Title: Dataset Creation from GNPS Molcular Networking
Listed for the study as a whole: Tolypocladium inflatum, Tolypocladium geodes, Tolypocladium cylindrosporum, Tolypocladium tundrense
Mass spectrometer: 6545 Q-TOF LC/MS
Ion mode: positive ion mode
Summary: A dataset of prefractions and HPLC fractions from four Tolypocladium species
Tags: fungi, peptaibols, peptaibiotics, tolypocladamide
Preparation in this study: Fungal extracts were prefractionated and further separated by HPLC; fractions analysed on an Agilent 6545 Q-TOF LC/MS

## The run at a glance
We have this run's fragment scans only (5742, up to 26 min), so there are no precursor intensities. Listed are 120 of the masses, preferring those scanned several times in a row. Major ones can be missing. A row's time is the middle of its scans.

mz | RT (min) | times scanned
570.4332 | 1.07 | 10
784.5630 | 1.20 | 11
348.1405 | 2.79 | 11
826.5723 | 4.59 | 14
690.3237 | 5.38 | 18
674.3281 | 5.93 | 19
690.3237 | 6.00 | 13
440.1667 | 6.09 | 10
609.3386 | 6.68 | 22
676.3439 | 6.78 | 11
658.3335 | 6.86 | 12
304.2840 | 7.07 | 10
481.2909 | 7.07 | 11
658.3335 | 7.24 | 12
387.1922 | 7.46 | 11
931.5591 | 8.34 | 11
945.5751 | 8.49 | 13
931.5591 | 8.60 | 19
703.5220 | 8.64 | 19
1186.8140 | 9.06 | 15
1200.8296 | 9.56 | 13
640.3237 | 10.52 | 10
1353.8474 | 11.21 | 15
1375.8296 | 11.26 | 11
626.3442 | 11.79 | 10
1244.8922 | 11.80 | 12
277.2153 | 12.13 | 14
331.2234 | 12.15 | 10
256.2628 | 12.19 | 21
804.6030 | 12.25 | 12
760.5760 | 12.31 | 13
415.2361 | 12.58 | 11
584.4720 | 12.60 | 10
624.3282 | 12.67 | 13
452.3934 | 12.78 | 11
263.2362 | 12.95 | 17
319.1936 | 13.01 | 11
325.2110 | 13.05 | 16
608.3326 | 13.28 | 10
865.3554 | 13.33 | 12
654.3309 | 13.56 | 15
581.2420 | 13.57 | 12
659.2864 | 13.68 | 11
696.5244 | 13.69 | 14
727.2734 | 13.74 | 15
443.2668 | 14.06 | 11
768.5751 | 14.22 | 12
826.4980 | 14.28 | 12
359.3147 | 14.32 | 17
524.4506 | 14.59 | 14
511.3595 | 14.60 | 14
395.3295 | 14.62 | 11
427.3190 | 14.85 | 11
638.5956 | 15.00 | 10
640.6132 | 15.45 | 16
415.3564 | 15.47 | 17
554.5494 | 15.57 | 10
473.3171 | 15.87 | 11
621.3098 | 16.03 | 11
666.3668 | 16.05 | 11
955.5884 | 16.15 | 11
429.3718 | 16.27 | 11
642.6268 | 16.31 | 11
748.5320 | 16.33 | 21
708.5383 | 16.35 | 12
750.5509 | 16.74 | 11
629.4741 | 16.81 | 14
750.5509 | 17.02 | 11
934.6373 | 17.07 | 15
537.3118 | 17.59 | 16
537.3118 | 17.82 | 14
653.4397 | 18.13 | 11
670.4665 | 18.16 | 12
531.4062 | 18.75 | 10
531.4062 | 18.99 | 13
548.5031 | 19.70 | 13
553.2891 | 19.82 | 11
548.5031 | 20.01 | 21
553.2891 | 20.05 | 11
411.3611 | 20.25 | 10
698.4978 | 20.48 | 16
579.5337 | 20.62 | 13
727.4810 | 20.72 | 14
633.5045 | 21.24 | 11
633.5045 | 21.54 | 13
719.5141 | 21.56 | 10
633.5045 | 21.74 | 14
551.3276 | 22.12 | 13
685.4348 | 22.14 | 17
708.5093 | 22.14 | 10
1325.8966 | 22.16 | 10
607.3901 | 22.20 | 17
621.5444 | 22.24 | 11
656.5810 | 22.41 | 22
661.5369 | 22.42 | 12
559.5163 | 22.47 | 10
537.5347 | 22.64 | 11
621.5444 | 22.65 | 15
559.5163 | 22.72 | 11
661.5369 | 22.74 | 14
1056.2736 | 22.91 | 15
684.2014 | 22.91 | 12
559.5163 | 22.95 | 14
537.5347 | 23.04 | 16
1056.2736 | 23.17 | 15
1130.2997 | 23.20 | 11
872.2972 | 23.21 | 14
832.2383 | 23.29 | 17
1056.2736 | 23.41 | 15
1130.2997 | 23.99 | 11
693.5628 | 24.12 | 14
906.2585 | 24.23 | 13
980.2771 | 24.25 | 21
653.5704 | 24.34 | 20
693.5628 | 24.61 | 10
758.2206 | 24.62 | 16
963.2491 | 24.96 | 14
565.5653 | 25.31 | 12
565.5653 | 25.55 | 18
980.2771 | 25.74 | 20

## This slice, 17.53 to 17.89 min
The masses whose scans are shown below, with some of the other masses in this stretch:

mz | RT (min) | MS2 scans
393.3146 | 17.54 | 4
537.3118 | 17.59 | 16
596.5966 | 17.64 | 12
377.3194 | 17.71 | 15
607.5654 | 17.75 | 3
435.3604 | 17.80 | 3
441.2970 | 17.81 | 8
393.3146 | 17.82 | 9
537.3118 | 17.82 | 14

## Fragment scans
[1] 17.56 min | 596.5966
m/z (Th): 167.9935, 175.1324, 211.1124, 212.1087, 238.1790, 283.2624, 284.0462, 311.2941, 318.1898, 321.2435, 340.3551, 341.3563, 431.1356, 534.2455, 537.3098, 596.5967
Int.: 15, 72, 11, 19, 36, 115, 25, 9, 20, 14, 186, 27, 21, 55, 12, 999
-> Best ion formula, uncertain: C38H78NO3+.
Assigned peaks:
m/z 596.5967 C38H78NO3+ (precursor)
m/z 340.3551 C22H46NO+
m/z 311.2941 C20H39O2+
m/z 283.2624 C18H35O2+
m/z 175.1324 C9H19O3+

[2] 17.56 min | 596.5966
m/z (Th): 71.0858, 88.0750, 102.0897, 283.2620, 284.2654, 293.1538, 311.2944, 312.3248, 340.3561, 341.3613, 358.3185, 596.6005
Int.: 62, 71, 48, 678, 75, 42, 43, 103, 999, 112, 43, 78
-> Best ion formula, uncertain: C38H78NO3+.
Assigned peaks:
m/z 596.6005 C38H78NO3+ (precursor)
m/z 340.3561 C22H46NO+
m/z 312.3248 C20H42NO+
m/z 311.2944 C20H39O2+
m/z 283.2620 C18H35O2+
m/z 88.0750 C4H10NO+
m/z 71.0858 C5H11+

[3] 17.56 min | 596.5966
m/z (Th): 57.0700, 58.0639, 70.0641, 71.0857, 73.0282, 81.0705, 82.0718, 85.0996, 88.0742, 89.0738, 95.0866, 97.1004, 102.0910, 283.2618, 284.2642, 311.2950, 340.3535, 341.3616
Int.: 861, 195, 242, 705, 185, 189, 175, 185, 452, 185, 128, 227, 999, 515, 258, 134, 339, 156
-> The ion is C38H78NO3+.
Assigned peaks:
m/z 311.2950 C20H39O2+
m/z 283.2618 C18H35O2+
m/z 97.1004 C7H13+
m/z 81.0705 C6H9+
m/z 73.0282 C3H5O2+
m/z 71.0857 C5H11+
m/z 57.0700 C4H9+

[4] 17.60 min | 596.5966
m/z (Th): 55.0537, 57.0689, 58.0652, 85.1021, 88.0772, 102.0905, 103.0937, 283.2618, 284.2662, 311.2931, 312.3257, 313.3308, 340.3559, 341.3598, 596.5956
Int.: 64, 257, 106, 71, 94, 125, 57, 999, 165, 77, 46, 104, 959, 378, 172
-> Best ion formula, uncertain: C38H78NO3+.
Assigned peaks:
m/z 596.5956 C38H78NO3+ (precursor)
m/z 340.3559 C22H46NO+
m/z 312.3257 C20H42NO+
m/z 311.2931 C20H39O2+
m/z 283.2618 C18H35O2+
m/z 102.0905 C5H12NO+
m/z 58.0652 C3H8N+
m/z 57.0689 C4H9+
m/z 55.0537 C4H7+

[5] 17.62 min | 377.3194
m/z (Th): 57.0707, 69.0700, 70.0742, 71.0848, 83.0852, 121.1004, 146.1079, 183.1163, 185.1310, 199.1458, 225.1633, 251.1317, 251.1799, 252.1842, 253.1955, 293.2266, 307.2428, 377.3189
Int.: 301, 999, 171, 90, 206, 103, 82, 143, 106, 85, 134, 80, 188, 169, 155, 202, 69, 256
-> C28H41+; most likely C28H44O2 as [M+H-2H2O]+. No structure assigned. Class: Steroids and steroid derivatives.
Assigned peaks:
m/z 377.3189 C28H41+ (precursor)
m/z 307.2428 C23H31+ loss of C5H10
m/z 293.2266 C22H29+ loss of C6H12
m/z 253.1955 C19H25+
m/z 251.1799 C19H23+
m/z 225.1633 C17H21+
m/z 183.1163 C14H15+
m/z 121.1004 C9H13+
m/z 83.0852 C6H11+
m/z 71.0848 C5H11+
m/z 69.0700 C5H9+
m/z 57.0707 C4H9+
Chance of each structure for C28H44O2 [M+H-2H2O]+:
0.19 5,6-Epoxyergosterol, CC(C)C(C)C=CC(C)C1CCC2C3=CC4OC45CC(O)CCC5(C)C3CCC21C
0.04 CC(C)C(C)C=CC(C)C1CCC2C3=CCC4(O)CC(O)CCC4(C)C3=CCC21C (in silico)
0.04 CC(C)C(C)C=CC(C)C1CCC2C3=CC(O)C4=CC(O)CCC4(C)C3CCC21C (in silico)
0.73 something else

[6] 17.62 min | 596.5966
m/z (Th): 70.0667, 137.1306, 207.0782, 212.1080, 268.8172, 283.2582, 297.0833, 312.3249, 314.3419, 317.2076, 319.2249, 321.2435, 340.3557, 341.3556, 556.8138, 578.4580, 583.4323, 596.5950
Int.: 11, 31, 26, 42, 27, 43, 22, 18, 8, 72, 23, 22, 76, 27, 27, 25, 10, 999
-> Best ion formula, uncertain: C38H78NO3+.

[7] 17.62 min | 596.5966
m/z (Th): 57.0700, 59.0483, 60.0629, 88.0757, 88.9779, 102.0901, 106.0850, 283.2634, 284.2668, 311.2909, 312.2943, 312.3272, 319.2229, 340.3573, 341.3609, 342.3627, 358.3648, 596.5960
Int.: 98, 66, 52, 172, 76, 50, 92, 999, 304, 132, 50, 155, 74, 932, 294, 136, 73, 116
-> The ion is C38H78NO3+. A better scan would help confirm this.
Assigned peaks:
m/z 596.5960 C38H78NO3+ (precursor)
m/z 340.3573 C22H46NO+
m/z 312.3272 C20H42NO+
m/z 283.2634 C18H35O2+
m/z 59.0483 C3H7O+
m/z 57.0700 C4H9+

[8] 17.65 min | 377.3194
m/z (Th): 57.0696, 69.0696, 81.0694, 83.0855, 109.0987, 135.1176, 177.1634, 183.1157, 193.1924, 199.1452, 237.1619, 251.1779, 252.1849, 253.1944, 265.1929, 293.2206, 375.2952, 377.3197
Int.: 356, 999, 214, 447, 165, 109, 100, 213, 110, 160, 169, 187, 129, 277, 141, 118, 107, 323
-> C28H41+; most likely C28H44O2 as [M+H-2H2O]+. No structure assigned. Class: Steroids and steroid derivatives.
Assigned peaks:
m/z 377.3197 C28H41+ (precursor)
m/z 253.1944 C19H25+
m/z 251.1779 C19H23+
m/z 183.1157 C14H15+
m/z 177.1634 C13H21+
m/z 135.1176 C10H15+
m/z 83.0855 C6H11+
m/z 81.0694 C6H9+
m/z 69.0696 C5H9+
m/z 57.0696 C4H9+
Chance of each structure for C28H44O2 [M+H-2H2O]+:
0.19 5,6-Epoxyergosterol, CC(C)C(C)C=CC(C)C1CCC2C3=CC4OC45CC(O)CCC5(C)C3CCC21C
0.04 CC(C)C(C)C=CC(C)C1CCC2C3=CCC4(O)CC(O)CCC4(C)C3=CCC21C (in silico)
0.04 CC(C)C(C)C=CC(C)C1CCC2C3=CC(O)C4=CC(O)CCC4(C)C3CCC21C (in silico)
0.73 something else

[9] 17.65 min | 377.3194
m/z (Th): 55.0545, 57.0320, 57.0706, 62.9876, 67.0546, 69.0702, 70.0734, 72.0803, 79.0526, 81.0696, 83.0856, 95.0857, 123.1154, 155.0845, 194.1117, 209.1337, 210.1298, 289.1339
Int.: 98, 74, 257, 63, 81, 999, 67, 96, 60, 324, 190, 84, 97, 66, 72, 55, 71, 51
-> C28H41+; most likely C28H44O2 as [M+H-2H2O]+. No structure assigned. Class: Steroids and steroid derivatives.
Assigned peaks:
m/z 155.0845 C12H11+
m/z 95.0857 C7H11+
m/z 83.0856 C6H11+
m/z 81.0696 C6H9+
m/z 69.0702 C5H9+
m/z 67.0546 C5H7+
m/z 57.0706 C4H9+
m/z 55.0545 C4H7+
Chance of each structure for C28H44O2 [M+H-2H2O]+:
0.19 5,6-Epoxyergosterol, CC(C)C(C)C=CC(C)C1CCC2C3=CC4OC45CC(O)CCC5(C)C3CCC21C
0.04 CC(C)C(C)C=CC(C)C1CCC2C3=CCC4(O)CC(O)CCC4(C)C3=CCC21C (in silico)
0.04 CC(C)C(C)C=CC(C)C1CCC2C3=CC(O)C4=CC(O)CCC4(C)C3CCC21C (in silico)
0.73 something else

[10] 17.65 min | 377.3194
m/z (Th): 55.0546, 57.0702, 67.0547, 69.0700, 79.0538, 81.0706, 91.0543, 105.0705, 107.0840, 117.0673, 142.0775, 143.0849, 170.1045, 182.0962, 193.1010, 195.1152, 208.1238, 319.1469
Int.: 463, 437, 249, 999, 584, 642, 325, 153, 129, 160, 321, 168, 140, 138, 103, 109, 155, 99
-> Best ion formula, uncertain: C28H41+.
Assigned peaks:
m/z 208.1238 C16H16+•
m/z 193.1010 C15H13+
m/z 143.0849 C11H11+
m/z 142.0775 C11H10+•
m/z 105.0705 C8H9+
m/z 91.0543 C7H7+
m/z 81.0706 C6H9+
m/z 79.0538 C6H7+
m/z 69.0700 C5H9+
m/z 67.0547 C5H7+
m/z 57.0702 C4H9+
m/z 55.0546 C4H7+

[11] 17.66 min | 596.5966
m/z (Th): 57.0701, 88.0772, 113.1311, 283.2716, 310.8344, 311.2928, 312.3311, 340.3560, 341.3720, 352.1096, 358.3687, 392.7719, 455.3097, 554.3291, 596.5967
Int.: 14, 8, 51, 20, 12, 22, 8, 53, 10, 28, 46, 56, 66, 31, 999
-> Best ion formula, uncertain: C38H78NO3+.

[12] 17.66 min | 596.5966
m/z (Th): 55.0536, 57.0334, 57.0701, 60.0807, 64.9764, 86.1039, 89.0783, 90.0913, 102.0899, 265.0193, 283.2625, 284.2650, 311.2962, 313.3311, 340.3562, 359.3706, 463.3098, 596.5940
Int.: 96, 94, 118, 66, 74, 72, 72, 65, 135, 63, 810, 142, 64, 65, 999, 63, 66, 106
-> The ion is C38H78NO3+.
Assigned peaks:
m/z 596.5940 C38H78NO3+ (precursor)
m/z 340.3562 C22H46NO+
m/z 283.2625 C18H35O2+
m/z 90.0913 C4H12NO+
m/z 60.0807 C3H10N+
m/z 57.0701 C4H9+
m/z 57.0334 C3H5O+
m/z 55.0536 C4H7+

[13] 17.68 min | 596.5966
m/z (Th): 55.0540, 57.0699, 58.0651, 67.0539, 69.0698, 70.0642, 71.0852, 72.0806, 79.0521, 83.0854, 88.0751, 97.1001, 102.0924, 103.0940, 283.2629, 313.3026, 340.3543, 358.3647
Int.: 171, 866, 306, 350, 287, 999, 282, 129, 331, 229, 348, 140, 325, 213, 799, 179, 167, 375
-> The ion is C38H78NO3+.
Assigned peaks:
m/z 283.2629 C18H35O2+
m/z 97.1001 C7H13+
m/z 83.0854 C6H11+
m/z 71.0852 C5H11+
m/z 69.0698 C5H9+
m/z 67.0539 C5H7+
m/z 57.0699 C4H9+
m/z 55.0540 C4H7+

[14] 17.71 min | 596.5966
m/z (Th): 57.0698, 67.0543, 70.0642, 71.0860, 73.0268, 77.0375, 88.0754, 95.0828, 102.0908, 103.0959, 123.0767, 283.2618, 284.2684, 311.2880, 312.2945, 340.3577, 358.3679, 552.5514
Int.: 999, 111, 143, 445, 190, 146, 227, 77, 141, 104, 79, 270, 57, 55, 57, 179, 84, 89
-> The ion is C38H78NO3+.
Assigned peaks:
m/z 358.3679 C22H48NO2+
m/z 340.3577 C22H46NO+
m/z 283.2618 C18H35O2+
m/z 77.0375 C6H5+
m/z 71.0860 C5H11+
m/z 67.0543 C5H7+
m/z 57.0698 C4H9+

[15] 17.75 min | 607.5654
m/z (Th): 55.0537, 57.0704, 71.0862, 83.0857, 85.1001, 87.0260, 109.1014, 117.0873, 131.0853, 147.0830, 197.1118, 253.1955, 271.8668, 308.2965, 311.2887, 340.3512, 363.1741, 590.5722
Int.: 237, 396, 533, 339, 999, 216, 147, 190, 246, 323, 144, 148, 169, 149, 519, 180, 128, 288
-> Best ion formula, uncertain: C39H75O4+.
Assigned peaks:
m/z 253.1955 C19H25+
m/z 131.0853 C10H11+
m/z 109.1014 C8H13+
m/z 85.1001 C6H13+
m/z 83.0857 C6H11+
m/z 71.0862 C5H11+
m/z 57.0704 C4H9+
m/z 55.0537 C4H7+

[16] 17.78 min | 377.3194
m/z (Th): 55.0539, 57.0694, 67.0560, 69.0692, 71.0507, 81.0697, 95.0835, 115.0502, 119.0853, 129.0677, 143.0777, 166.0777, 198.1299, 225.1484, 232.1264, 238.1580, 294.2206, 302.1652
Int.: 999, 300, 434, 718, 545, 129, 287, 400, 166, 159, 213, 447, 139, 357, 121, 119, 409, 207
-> Best ion formula, uncertain: C28H41+. A better scan would help confirm this. Some main peaks are unassigned, so the spectrum may be mixed.

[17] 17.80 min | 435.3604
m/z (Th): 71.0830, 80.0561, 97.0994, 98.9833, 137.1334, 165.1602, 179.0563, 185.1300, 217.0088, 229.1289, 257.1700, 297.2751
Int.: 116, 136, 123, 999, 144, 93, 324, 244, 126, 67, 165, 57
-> Tris(2-ethylhexyl)phosphate, CCCCC(CC)COP(=O)(OCC(CC)CCCC)OCC(CC)CCCC or a close isomer (C24H51O4P, [M+H]+). Some main peaks are unassigned, so the spectrum may be mixed.

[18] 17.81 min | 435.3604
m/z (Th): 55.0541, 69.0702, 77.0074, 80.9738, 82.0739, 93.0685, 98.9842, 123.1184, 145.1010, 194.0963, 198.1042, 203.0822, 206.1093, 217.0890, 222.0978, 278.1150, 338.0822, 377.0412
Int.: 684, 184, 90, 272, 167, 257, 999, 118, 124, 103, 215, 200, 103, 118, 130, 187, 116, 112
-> C24H52O4P+; most likely C24H51O4P as [M+H]+. No structure assigned. Class: Organic phosphoric acids and derivatives.
Assigned peaks:
m/z 145.1010 C11H13+
m/z 98.9842 H4O4P+
m/z 80.9738 H2O3P+
m/z 69.0702 C5H9+
m/z 55.0541 C4H7+

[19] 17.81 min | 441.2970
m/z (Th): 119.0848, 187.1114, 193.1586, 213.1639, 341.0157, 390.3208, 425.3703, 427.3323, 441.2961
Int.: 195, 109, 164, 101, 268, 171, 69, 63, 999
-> Best ion formula, uncertain: C26H42NaO4+.

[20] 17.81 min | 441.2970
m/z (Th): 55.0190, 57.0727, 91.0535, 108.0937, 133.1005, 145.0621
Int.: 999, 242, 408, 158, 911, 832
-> Best ion formula, uncertain: C26H42NaO4+. Class: Benzene and substituted derivatives. A better scan would help confirm this.
Assigned peaks:
m/z 145.0621 C8H10NaO+
m/z 133.1005 C10H13+
m/z 91.0535 C7H7+
Chance of each structure for C26H42O4 [M+Na]+:
0.19 Diisononyl phthalate, CC(C)CCCCCCOC(=O)c1ccccc1C(=O)OCCCCCCC(C)C
0.81 something else

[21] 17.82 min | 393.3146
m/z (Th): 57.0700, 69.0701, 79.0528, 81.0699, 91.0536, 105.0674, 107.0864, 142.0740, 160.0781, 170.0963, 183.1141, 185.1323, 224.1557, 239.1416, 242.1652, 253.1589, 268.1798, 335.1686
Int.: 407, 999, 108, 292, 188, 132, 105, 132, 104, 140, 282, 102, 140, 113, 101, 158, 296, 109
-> Best ion formula, uncertain: C28H41O+.
Assigned peaks:
m/z 253.1589 C18H21O+
m/z 242.1652 C17H22O+•
m/z 239.1416 C17H19O+
m/z 224.1557 C17H20+•
m/z 185.1323 C14H17+
m/z 107.0864 C8H11+
m/z 91.0536 C7H7+
m/z 81.0699 C6H9+
m/z 69.0701 C5H9+
m/z 57.0700 C4H9+

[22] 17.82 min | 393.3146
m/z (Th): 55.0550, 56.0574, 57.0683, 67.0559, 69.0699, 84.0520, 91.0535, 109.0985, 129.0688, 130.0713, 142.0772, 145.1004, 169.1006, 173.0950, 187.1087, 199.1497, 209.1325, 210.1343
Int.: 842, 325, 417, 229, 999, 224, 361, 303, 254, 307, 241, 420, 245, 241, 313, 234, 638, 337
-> Best ion formula, uncertain: C28H41O+.

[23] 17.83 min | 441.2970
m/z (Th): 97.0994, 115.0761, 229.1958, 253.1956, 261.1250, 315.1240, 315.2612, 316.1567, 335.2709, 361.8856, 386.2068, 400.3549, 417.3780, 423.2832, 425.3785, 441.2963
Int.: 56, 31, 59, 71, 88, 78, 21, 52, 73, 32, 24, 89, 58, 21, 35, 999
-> Best ion formula, uncertain: C26H42NaO4+. A better scan would help confirm this.

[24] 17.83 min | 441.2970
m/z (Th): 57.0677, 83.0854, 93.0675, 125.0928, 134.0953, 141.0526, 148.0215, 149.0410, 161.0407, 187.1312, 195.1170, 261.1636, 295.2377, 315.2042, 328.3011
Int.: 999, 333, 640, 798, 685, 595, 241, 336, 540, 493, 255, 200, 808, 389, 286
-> Best ion formula, uncertain: C26H42NaO4+. A better scan would help confirm this.

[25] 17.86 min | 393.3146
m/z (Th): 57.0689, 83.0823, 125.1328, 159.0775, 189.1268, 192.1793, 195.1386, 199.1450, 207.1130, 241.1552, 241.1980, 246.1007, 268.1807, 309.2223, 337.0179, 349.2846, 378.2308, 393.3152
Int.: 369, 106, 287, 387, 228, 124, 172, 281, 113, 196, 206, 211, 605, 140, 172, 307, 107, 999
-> Best ion formula, uncertain: C28H41O+. A better scan would help confirm this.

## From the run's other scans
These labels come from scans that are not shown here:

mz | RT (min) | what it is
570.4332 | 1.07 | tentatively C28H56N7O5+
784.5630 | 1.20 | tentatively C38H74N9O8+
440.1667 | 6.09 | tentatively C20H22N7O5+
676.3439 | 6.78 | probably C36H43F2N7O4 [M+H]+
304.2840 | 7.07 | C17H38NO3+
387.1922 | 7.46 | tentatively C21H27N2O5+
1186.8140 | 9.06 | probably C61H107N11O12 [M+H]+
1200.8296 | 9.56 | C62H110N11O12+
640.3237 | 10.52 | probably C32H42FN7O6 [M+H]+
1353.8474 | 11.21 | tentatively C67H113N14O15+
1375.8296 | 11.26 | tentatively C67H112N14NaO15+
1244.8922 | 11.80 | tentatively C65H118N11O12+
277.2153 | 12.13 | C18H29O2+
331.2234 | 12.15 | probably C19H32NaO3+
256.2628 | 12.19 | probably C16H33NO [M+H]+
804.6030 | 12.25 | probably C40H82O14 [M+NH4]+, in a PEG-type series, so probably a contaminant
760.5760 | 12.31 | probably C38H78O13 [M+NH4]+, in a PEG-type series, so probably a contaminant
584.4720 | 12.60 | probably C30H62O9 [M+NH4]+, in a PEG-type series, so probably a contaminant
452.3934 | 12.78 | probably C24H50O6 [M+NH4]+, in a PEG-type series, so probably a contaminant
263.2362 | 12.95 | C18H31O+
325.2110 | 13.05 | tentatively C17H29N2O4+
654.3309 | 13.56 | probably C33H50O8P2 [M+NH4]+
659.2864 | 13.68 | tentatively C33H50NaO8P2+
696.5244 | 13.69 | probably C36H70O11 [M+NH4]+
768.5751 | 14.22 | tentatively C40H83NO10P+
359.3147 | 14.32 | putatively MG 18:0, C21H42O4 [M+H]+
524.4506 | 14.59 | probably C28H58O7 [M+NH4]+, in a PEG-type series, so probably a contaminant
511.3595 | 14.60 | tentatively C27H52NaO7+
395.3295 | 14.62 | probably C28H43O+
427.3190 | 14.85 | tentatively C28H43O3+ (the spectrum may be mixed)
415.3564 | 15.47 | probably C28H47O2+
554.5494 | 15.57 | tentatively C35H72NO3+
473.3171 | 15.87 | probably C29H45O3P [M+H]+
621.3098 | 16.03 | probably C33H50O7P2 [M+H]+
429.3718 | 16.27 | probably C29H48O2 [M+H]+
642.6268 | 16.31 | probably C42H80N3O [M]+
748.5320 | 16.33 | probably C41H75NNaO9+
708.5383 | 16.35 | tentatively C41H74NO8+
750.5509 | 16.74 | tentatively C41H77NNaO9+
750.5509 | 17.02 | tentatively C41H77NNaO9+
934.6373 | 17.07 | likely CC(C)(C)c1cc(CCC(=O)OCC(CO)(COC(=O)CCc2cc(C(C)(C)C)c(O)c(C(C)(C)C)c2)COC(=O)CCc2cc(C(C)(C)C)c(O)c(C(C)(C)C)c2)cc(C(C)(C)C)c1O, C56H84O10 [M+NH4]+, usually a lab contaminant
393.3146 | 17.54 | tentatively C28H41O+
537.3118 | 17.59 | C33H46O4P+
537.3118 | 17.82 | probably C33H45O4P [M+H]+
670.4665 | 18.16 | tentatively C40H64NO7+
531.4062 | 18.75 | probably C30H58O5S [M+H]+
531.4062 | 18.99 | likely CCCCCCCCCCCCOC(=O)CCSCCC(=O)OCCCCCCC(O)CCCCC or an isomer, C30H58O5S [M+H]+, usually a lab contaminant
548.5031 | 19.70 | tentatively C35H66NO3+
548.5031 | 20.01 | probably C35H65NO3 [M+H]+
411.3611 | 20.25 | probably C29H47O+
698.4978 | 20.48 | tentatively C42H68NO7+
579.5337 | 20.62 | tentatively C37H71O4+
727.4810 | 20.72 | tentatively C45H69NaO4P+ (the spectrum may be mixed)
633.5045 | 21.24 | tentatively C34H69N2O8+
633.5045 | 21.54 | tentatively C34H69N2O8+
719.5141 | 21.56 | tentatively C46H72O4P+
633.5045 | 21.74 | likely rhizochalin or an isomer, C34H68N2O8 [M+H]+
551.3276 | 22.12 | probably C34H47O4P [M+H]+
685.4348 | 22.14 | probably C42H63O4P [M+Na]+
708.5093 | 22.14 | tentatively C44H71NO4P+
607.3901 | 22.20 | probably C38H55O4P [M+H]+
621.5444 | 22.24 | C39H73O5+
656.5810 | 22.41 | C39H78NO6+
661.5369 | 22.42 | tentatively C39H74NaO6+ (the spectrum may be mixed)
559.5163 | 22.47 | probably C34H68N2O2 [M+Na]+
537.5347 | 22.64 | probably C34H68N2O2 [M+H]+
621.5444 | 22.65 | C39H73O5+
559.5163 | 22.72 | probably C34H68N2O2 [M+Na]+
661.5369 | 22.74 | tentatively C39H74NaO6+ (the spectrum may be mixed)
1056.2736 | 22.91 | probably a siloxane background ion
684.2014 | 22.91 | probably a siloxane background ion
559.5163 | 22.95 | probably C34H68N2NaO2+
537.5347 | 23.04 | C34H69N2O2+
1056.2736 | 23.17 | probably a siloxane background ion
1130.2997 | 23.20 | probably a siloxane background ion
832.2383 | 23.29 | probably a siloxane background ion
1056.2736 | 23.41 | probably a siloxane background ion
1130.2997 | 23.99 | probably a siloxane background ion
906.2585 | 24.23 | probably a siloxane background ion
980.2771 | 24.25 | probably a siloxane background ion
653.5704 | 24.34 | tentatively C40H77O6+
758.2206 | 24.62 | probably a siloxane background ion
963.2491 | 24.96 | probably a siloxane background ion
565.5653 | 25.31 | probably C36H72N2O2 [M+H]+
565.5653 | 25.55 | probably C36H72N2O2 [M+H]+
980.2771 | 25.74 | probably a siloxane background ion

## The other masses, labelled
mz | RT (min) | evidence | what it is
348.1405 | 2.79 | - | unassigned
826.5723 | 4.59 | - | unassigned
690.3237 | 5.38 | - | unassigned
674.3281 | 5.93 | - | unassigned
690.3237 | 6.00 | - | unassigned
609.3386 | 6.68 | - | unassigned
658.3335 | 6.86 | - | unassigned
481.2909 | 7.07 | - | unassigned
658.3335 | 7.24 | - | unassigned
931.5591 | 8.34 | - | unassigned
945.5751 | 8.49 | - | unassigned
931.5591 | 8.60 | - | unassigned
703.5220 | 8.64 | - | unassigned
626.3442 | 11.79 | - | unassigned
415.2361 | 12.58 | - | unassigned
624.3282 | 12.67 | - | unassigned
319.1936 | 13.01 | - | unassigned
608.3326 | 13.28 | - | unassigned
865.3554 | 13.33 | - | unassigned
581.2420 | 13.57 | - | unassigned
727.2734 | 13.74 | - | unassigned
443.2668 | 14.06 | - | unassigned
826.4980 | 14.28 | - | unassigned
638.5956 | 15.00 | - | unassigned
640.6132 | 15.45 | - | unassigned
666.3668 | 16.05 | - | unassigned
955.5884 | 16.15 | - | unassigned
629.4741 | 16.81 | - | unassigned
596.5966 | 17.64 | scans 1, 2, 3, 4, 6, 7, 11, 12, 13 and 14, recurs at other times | tentatively C38H78NO3+ (perhaps background, or a peak's tail)
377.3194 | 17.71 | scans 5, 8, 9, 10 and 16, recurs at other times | probably C28H44O2 [M+H-2H2O]+ (perhaps background, or a peak's tail)
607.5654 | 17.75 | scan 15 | tentatively C39H75O4+
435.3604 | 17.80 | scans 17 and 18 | likely Tris(2-ethylhexyl)phosphate or an isomer, C24H51O4P [M+H]+ (the spectrum may be mixed), usually a lab contaminant
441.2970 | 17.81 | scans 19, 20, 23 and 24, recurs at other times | tentatively C26H42NaO4+ (perhaps background, or a peak's tail)
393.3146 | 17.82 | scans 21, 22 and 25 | tentatively C28H41O+
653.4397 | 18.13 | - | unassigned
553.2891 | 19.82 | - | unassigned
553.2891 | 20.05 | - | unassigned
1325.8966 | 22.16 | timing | probably [2M+H]+ of the molecule that gives 685.4348 (C42H63O4P)
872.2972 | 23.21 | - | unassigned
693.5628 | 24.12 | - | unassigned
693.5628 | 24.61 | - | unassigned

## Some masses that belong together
- At 22.14 min, 2 masses probably come from one molecule, C42H63O4P: 685.4348 [M+Na]+ and 1325.8966 [2M+H]+.